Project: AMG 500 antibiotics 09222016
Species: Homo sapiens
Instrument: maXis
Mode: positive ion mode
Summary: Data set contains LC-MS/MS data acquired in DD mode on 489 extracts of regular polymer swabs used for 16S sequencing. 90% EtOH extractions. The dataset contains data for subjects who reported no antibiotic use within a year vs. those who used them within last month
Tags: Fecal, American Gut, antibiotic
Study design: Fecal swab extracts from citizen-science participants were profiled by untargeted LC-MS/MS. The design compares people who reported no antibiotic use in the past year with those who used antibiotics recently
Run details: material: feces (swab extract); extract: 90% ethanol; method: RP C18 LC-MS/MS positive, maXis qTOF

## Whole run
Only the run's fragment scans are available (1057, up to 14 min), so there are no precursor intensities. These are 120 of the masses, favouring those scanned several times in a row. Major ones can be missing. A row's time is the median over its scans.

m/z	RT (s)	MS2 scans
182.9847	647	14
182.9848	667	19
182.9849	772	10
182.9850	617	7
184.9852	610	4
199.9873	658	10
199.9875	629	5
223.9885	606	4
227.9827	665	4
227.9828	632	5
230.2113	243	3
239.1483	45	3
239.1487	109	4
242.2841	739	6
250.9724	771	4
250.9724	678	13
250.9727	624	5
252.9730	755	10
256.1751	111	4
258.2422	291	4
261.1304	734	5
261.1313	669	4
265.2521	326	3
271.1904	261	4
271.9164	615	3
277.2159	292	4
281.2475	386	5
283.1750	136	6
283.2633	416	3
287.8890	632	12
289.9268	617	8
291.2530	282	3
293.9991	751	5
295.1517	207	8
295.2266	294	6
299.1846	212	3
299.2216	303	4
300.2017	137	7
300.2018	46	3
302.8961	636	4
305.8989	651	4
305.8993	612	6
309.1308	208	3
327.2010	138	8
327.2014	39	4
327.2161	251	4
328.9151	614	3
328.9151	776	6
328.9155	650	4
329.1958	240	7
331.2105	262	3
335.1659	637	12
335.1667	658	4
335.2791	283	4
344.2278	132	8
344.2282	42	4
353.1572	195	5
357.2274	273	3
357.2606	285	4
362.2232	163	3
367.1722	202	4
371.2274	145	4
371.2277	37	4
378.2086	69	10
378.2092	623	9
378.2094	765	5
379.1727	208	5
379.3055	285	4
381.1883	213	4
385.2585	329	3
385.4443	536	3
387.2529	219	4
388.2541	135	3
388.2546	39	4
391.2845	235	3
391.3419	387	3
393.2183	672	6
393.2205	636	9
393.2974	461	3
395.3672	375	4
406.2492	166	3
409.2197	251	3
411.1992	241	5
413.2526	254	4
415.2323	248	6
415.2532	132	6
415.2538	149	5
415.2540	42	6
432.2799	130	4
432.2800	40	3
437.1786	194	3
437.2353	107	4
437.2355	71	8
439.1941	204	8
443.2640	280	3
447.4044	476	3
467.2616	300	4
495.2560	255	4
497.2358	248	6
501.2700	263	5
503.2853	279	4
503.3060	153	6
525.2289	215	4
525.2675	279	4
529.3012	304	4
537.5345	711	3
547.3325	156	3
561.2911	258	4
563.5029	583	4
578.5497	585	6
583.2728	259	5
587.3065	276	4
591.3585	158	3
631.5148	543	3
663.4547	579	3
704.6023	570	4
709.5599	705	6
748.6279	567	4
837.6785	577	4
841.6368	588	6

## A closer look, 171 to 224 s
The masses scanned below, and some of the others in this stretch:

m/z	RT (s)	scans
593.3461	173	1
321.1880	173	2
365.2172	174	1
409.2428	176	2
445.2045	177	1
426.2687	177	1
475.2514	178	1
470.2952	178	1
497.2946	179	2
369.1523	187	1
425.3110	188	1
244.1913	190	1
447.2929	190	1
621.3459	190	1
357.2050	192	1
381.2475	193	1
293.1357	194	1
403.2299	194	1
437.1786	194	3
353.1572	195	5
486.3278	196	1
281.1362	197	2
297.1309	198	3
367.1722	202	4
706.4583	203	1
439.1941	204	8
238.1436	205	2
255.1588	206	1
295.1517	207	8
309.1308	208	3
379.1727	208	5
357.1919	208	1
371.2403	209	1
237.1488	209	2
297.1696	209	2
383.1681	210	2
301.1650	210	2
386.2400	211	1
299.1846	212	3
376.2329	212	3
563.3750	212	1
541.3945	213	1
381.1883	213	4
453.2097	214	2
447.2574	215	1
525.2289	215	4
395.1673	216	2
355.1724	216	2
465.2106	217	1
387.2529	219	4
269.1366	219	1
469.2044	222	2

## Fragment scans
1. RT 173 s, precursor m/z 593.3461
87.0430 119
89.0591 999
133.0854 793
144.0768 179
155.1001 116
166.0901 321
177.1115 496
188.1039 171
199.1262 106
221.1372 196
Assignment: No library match. No confident formula. By mass alone: 89.0591 C4H9O2+, 87.0430 C4H7O2+.

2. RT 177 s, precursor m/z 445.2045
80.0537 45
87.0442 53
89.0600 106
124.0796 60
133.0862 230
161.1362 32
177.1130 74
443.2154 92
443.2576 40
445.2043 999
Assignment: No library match. No confident formula. By mass alone: 133.0862 C6H13O3+, 89.0600 C4H9O2+, 87.0442 C4H7O2+.

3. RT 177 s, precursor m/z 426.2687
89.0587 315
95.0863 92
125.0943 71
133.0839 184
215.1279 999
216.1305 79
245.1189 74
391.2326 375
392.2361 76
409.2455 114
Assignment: Likely formula C19H36O9 ([M+NH4]+, ion C19H40NO9+). A better scan would help confirm this. Confidence 0.79.
Assigned peaks: 89.0587 = C4H9O2+; 215.1279 = C11H19O4+; 391.2326 = C19H35O8+ (loss of H2O + NH3)
Possible structures for C19H36O9 [M+NH4]+ (probability): O=C(O)CCCCCCCC(=O)OCCOCCOCCOCCOCCO (in silico): 0.11; not listed: 0.89

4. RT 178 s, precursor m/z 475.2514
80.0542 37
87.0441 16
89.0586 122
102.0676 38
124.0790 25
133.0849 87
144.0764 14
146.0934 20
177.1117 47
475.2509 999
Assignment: Likely formula C21H40O10 ([M+Na]+, ion C21H40NaO10+). Another ion of the same compound would help confirm this. Confidence 0.77.
Assigned peaks: 87.0441 = C4H7O2+; 89.0586 = C4H9O2+; 133.0849 = C6H13O3+; 177.1117 = C8H17O4+; 475.2509 = C21H40NaO10+ precursor

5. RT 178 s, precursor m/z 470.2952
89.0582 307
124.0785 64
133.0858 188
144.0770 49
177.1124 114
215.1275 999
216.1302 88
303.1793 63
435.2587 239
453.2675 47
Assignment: Appears at about the same time as scan 4, and together they fit one molecule, C21H40O10, as [M+Na]+ there and [M+NH4]+ here. So this ion is probably C21H44NO10+.
Assigned peaks: 89.0582 = C4H9O2+; 133.0858 = C6H13O3+; 215.1275 = C11H19O4+; 435.2587 = C21H39O9+ (loss of H2O + NH3); 453.2675 = C21H41O10+ (loss of NH3)
Possible structures for C21H40O10 [M+NH4]+ (probability): O=C(O)CCCCCCCC(=O)OCCOCCOCCOCCOCCOCCO (in silico): 0.17; not listed: 0.83

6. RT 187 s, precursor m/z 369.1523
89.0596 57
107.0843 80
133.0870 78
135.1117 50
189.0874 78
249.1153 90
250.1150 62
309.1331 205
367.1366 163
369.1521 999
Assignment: Tentative composition C16H26NaO8+. A better scan would help confirm this.

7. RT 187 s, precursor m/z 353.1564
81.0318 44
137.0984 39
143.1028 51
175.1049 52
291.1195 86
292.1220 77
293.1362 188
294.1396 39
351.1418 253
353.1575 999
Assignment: Tentative composition C16H26NaO7+.

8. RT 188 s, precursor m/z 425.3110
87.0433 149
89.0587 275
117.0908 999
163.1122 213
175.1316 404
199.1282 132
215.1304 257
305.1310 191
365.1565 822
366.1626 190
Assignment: Tentatively PPG (7), CC(O)COC(C)COC(C)COC(C)COC(C)COC(C)COC(C)CO or a related isomer (C21H44O8, [M+H]+).

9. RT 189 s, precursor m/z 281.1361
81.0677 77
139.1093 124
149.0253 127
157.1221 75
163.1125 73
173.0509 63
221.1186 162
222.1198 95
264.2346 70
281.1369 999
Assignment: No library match. No confident formula. By mass alone: 157.1221 C9H17O2+.

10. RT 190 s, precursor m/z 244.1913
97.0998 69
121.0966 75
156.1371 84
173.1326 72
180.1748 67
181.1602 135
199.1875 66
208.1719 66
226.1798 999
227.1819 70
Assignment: Tentatively N-Undecanoylglycine, CCCCCCCCCCC(=O)NCC(=O)O or a related isomer (C13H25NO3, [M+H]+). Confidence 0.52.
Assigned peaks: 97.0998 = C7H13+ (loss of C6H13NO3); 156.1371 = C9H18NO+ (loss of C4H8O2); 173.1326 = C13H17+; 180.1748 = C12H22N+ (loss of CH2O2 + H2O); 226.1798 = C13H24NO2+ (loss of H2O)

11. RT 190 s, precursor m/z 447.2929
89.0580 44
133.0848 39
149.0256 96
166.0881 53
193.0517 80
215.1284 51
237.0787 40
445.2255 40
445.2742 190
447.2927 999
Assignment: Comes out with scan 8, and together they fit one molecule, C21H44O8, as [M+H]+ there and [M+Na]+ here. So this ion is probably C21H44NaO8+.

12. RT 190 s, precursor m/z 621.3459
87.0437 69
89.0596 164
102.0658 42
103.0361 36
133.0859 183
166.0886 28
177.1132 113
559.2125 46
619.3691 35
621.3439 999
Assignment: Tentative composition C30H53O13+. Confidence 0.59.
Assigned peaks: 87.0437 = C4H7O2+; 89.0596 = C4H9O2+; 133.0859 = C6H13O3+; 621.3439 = C30H53O13+ precursor

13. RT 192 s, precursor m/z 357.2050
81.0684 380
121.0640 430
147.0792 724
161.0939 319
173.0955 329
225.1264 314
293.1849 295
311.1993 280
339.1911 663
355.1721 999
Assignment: Tentative composition C22H29O4+.

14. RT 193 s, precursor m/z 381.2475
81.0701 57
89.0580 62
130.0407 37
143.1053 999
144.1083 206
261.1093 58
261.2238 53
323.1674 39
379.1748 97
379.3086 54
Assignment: Tentative composition C18H37O8+. Confidence 0.59.
Assigned peaks: 81.0701 = C6H9+; 143.1053 = C8H15O2+
Possible structures for C18H36O8 [M+H]+ (probability): CCC1(COCCOCCOCCOCCOCCOCCO)COC1: 0.09; CCCCCC(=O)OCCOCCOCCOCCOCCOCCO: 0.08; CCC(C)(C)C(=O)OCCOCCOCCOCCOCCOCCO: 0.04; not listed: 0.79

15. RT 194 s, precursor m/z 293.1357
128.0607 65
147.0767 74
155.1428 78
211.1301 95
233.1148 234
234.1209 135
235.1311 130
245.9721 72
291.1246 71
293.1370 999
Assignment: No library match. No confident formula. Neutral losses: C6H10O4 to 147.0767. By mass alone: 155.1428 C10H19O+.

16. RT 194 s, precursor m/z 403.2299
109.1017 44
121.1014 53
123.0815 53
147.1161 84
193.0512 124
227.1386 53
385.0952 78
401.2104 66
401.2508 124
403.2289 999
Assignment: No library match. No confident formula. By mass alone: 147.1161 C11H15+, 121.1014 C9H13+.

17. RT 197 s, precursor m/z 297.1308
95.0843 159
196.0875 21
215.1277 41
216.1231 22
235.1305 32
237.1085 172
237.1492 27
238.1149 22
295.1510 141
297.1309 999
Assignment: Tentative composition C13H22NaO6+. Confidence 0.83.
Assigned peaks: 95.0843 = C7H11+; 215.1277 = C11H19O4+ (loss of C2H3NaO2); 235.1305 = C12H20NaO3+ (loss of CH2O3); 237.1085 = C11H18NaO4+ (loss of C2H4O2); 297.1309 = C13H22NaO6+ precursor
Possible structures for C13H22O6 [M+Na]+ (probability): 4,7-diacetyloxyheptyl acetate, CC(=O)OCCCC(CCCOC(C)=O)OC(C)=O: 0.14; ethyl (2R,3S)-2,3-diacetyloxyheptanoate, CCCCC(OC(C)=O)C(OC(C)=O)C(=O)OCC: 0.05; CC(=O)OCCCCC(OC(C)=O)C(C)OC(C)=O (in silico): 0.03; not listed: 0.78

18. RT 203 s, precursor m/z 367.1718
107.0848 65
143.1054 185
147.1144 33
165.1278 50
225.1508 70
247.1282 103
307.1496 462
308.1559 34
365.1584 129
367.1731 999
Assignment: Tentative composition C17H28NaO7+. A better scan would help confirm this. Confidence 0.78.
Assigned peaks: 107.0848 = C8H11+; 143.1054 = C8H15O2+; 247.1282 = C13H20NaO3+ (loss of C4H8O4); 307.1496 = C15H24NaO5+ (loss of C2H4O2); 367.1731 = C17H28NaO7+ precursor

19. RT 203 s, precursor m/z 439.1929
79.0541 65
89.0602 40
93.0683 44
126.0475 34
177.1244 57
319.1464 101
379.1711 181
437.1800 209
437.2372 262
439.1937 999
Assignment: Ion formula C20H32NaO9+; adduct and structure open. A better scan would help confirm this.

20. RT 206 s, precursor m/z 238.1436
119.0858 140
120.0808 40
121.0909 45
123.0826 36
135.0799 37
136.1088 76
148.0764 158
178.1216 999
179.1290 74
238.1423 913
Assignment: Likely formula C13H19NO3 ([M+H]+, ion C13H20NO3+). A better scan would help confirm this. Confidence 0.82.
Assigned peaks: 119.0858 = C9H11+ (loss of C4H9NO3); 120.0808 = C8H10N+ (loss of C5H10O3); 178.1216 = C11H16NO+ (loss of C2H4O2); 238.1423 = C13H20NO3+ precursor

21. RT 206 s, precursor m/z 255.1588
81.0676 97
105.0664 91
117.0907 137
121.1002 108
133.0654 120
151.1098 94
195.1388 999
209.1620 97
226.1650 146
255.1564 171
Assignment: Ion formula C14H23O4+; adduct and structure open. A better scan would help confirm this.

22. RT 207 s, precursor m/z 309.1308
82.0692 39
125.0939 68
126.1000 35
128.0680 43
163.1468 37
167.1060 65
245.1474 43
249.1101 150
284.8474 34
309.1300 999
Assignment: Tentative composition C14H22NaO6+.

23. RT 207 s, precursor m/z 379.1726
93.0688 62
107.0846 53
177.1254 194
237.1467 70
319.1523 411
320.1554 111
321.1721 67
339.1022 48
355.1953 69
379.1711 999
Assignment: Tentative composition C18H28NaO7+. Confidence 0.71.
Assigned peaks: 93.0688 = C7H9+; 107.0846 = C8H11+; 177.1254 = C12H17O+; 237.1467 = C14H21O3+ (loss of C4H7NaO4); 319.1523 = C18H23O5+; 379.1711 = C18H28NaO7+ precursor

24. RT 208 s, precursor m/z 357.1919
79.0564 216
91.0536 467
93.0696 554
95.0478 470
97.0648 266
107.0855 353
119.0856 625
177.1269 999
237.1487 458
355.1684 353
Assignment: Likely formula C18H28O7 ([M+H]+, ion C18H29O7+). Confidence 0.77.
Assigned peaks: 91.0536 = C7H7+; 93.0696 = C7H9+; 95.0478 = C6H7O+; 97.0648 = C6H9O+; 107.0855 = C8H11+; 119.0856 = C9H11+; 177.1269 = C12H17O+ (loss of C6H12O6); 237.1487 = C14H21O3+ (loss of C4H8O4)

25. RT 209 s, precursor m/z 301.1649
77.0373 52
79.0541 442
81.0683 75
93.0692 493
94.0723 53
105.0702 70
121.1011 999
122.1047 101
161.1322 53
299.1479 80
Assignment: Likely formula C15H24O6 ([M+H]+, ion C15H25O6+). Confidence 0.86.
Assigned peaks: 77.0373 = C6H5+; 79.0541 = C6H7+; 93.0692 = C7H9+; 105.0702 = C8H9+ (loss of C7H16O6); 121.1011 = C9H13+ (loss of C6H12O6); 161.1322 = C12H17+ (loss of C3H8O6)

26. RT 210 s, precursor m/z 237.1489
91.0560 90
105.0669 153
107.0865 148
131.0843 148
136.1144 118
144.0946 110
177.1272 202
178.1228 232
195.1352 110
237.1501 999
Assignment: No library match. No confident formula. Neutral losses: C2H4O2 to 177.1272. By mass alone: 131.0843 C10H11+.

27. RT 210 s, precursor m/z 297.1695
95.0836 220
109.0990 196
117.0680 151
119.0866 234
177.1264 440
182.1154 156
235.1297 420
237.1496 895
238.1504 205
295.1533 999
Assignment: Tentative composition C16H25O5+. A better scan would help confirm this.

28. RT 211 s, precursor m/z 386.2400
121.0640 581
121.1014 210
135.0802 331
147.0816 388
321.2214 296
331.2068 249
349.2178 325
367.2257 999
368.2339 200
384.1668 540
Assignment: Tentative composition C24H33O4+. What was isolated is the M+1 isotope of that ion. Confidence 0.88.

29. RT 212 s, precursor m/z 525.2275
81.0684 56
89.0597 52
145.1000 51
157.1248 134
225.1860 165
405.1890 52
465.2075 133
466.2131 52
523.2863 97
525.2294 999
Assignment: Tentative composition C24H38NaO11+. A better scan would help confirm this.

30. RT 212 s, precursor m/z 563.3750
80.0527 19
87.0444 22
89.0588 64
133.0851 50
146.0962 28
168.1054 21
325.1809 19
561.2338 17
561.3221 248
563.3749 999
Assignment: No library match. No confident formula. By mass alone: 146.0962 C10H12N+, 89.0588 C4H9O2+, 87.0444 C4H7O2+.

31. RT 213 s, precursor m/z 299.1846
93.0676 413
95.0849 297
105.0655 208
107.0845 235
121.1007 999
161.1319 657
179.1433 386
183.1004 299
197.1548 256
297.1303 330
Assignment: Tentative composition C16H27O5+. Confidence 0.59.
Assigned peaks: 95.0849 = C7H11+; 107.0845 = C8H11+ (loss of C8H16O5); 121.1007 = C9H13+ (loss of C7H14O5); 161.1319 = C12H17+ (loss of C4H10O5); 179.1433 = C12H19O+ (loss of C4H8O4); 183.1004 = C10H15O3+ (loss of C6H12O2)
Possible structures for C16H26O5 [M+H]+ (probability): COC1OC(OC(C)=O)C23OCCC2C(C)CCC3C1C: 0.20; not listed: 0.80

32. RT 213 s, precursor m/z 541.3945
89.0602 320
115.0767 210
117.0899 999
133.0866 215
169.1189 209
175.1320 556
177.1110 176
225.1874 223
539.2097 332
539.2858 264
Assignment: Likely PPG (9), CC(O)COC(C)COC(C)COC(C)COC(C)COC(C)COC(C)COC(C)COC(C)CO (C27H56O10, [M+H]+). Confidence 0.83. Likely class: Organooxygen compounds.
Assigned peaks: 89.0602 = C4H9O2+ from *COC(C)CO; 117.0899 = C6H13O2+; 175.1320 = C9H19O3+; 177.1110 = C8H17O4+
Possible structures for C27H56O10 [M+H]+ (probability): PPG (9), CC(O)COC(C)COC(C)COC(C)COC(C)COC(C)COC(C)COC(C)COC(C)CO: 0.83; not listed: 0.17

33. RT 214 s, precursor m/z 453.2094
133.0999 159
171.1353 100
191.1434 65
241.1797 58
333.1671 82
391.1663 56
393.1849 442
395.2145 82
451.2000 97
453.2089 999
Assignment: Tentative composition C21H34NaO9+. Confidence 0.82.
Assigned peaks: 133.0999 = C10H13+; 241.1797 = C14H25O3+; 393.1849 = C19H30NaO7+ (loss of C2H4O2); 453.2089 = C21H34NaO9+ precursor

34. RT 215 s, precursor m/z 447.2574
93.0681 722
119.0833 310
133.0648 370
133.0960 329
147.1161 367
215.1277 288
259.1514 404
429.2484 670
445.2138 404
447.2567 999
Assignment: Tentative composition C22H39O9+. This spectrum alone may not be enough to confirm it. Some main peaks are unassigned, so the spectrum may be mixed.

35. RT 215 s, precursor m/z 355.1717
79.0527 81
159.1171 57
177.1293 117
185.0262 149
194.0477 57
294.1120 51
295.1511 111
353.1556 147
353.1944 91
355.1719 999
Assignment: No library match. No confident formula. By mass alone: 159.1171 C12H15+.

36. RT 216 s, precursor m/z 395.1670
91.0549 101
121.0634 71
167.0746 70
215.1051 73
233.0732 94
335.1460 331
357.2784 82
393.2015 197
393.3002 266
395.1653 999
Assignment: Tentative composition C18H28NaO8+.

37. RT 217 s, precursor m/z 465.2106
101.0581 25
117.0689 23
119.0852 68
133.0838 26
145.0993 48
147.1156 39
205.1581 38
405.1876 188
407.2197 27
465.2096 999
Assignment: Ion formula C22H34NaO9+; adduct and structure open. A better scan would help confirm this. Confidence 0.91.
Assigned peaks: 101.0581 = C5H9O2+; 117.0689 = C9H9+; 119.0852 = C9H11+; 147.1156 = C11H15+; 205.1581 = C14H21O+; 465.2096 = C22H34NaO9+ precursor

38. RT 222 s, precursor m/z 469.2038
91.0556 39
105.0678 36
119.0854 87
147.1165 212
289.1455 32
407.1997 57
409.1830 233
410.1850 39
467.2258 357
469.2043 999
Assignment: Likely formula C21H34O10 ([M+Na]+, ion C21H34NaO10+). A better scan would help confirm this. Confidence 0.78.
Assigned peaks: 119.0854 = C9H11+; 147.1165 = C11H15+; 407.1997 = C20H32NaO7+ (loss of CH2O3); 469.2043 = C21H34NaO10+ precursor

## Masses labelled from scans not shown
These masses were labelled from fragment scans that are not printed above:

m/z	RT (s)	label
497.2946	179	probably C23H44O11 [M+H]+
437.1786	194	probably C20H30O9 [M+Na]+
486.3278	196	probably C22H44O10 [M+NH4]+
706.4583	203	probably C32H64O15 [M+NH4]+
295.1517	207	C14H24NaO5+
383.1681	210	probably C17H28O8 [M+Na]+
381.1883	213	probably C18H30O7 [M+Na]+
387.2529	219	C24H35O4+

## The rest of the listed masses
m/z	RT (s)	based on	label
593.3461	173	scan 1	unassigned
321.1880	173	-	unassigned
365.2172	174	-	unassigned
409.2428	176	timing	probably [M+H]+ of the molecule that gives 426.2687 (C19H36O9)
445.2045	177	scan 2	unassigned
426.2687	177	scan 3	probably C19H36O9 [M+NH4]+
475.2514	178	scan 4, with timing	probably [M+Na]+ of the molecule that gives 470.2952 (C21H40O10)
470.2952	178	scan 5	probably C21H40O10 [M+NH4]+
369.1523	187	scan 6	tentatively C16H26NaO8+
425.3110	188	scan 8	tentatively PPG (7) or an isomer, C21H44O8 [M+H]+, usually a lab contaminant
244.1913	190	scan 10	tentatively N-Undecanoylglycine or an isomer, C13H25NO3 [M+H]+
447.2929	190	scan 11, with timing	probably [M+Na]+ of the molecule that gives 425.3110 (tentatively PPG (7) or an isomer), usually a lab contaminant
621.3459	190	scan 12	tentatively C30H53O13+
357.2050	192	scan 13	tentatively C22H29O4+
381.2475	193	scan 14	tentatively C18H37O8+
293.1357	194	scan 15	unassigned
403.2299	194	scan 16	unassigned
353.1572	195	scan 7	tentatively C16H26NaO7+
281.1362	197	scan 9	unassigned
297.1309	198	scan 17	tentatively C13H22NaO6+
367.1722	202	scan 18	tentatively C17H28NaO7+
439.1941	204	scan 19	probably C20H32NaO9+
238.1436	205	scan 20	probably C13H19NO3 [M+H]+
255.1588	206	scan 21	probably C14H23O4+
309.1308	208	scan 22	tentatively C14H22NaO6+
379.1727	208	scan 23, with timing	probably [M+Na]+ of the molecule that gives 357.1919 (C18H28O7)
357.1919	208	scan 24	probably C18H28O7 [M+H]+
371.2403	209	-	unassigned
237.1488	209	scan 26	unassigned
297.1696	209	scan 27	tentatively C16H25O5+
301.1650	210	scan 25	probably C15H24O6 [M+H]+
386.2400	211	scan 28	perhaps an isotope peak of C24H33O4+
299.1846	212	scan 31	tentatively C16H27O5+
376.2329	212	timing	probably [M+NH4]+ of the molecule that gives 381.1883 (C18H30O7)
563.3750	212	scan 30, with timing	probably [M+Na]+ of the molecule that gives 541.3945 (likely PPG (9)), usually a lab contaminant
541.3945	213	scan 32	likely PPG (9), C27H56O10 [M+H]+, usually a lab contaminant
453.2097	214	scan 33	tentatively C21H34NaO9+
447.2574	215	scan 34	tentatively C22H39O9+ (the spectrum may be mixed)
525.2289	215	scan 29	tentatively C24H38NaO11+
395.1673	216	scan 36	tentatively C18H28NaO8+
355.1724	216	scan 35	unassigned
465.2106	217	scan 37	probably C22H34NaO9+
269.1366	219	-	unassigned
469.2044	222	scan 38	probably C21H34O10 [M+Na]+

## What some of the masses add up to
- At 177 s, 2 masses probably come from one molecule, C19H36O9: 426.2687 [M+NH4]+ and 409.2428 [M+H]+.
- At 178 s, 2 masses probably come from one molecule, C21H40O10: 470.2952 [M+NH4]+ and 475.2514 [M+Na]+.
- At 188 s, 2 masses probably come from one molecule, tentatively PPG (7) or an isomer (C21H44O8), usually a lab contaminant: 425.3110 [M+H]+ and 447.2929 [M+Na]+.
- At 208 s, 2 masses probably come from one molecule, C18H28O7: 357.1919 [M+H]+ and 379.1727 [M+Na]+.
- At 213 s, 2 masses probably come from one molecule, likely PPG (9) (C27H56O10), usually a lab contaminant: 541.3945 [M+H]+ and 563.3750 [M+Na]+.
- At 213 s, 2 masses probably come from one molecule, C18H30O7: 381.1883 [M+Na]+ and 376.2329 [M+NH4]+.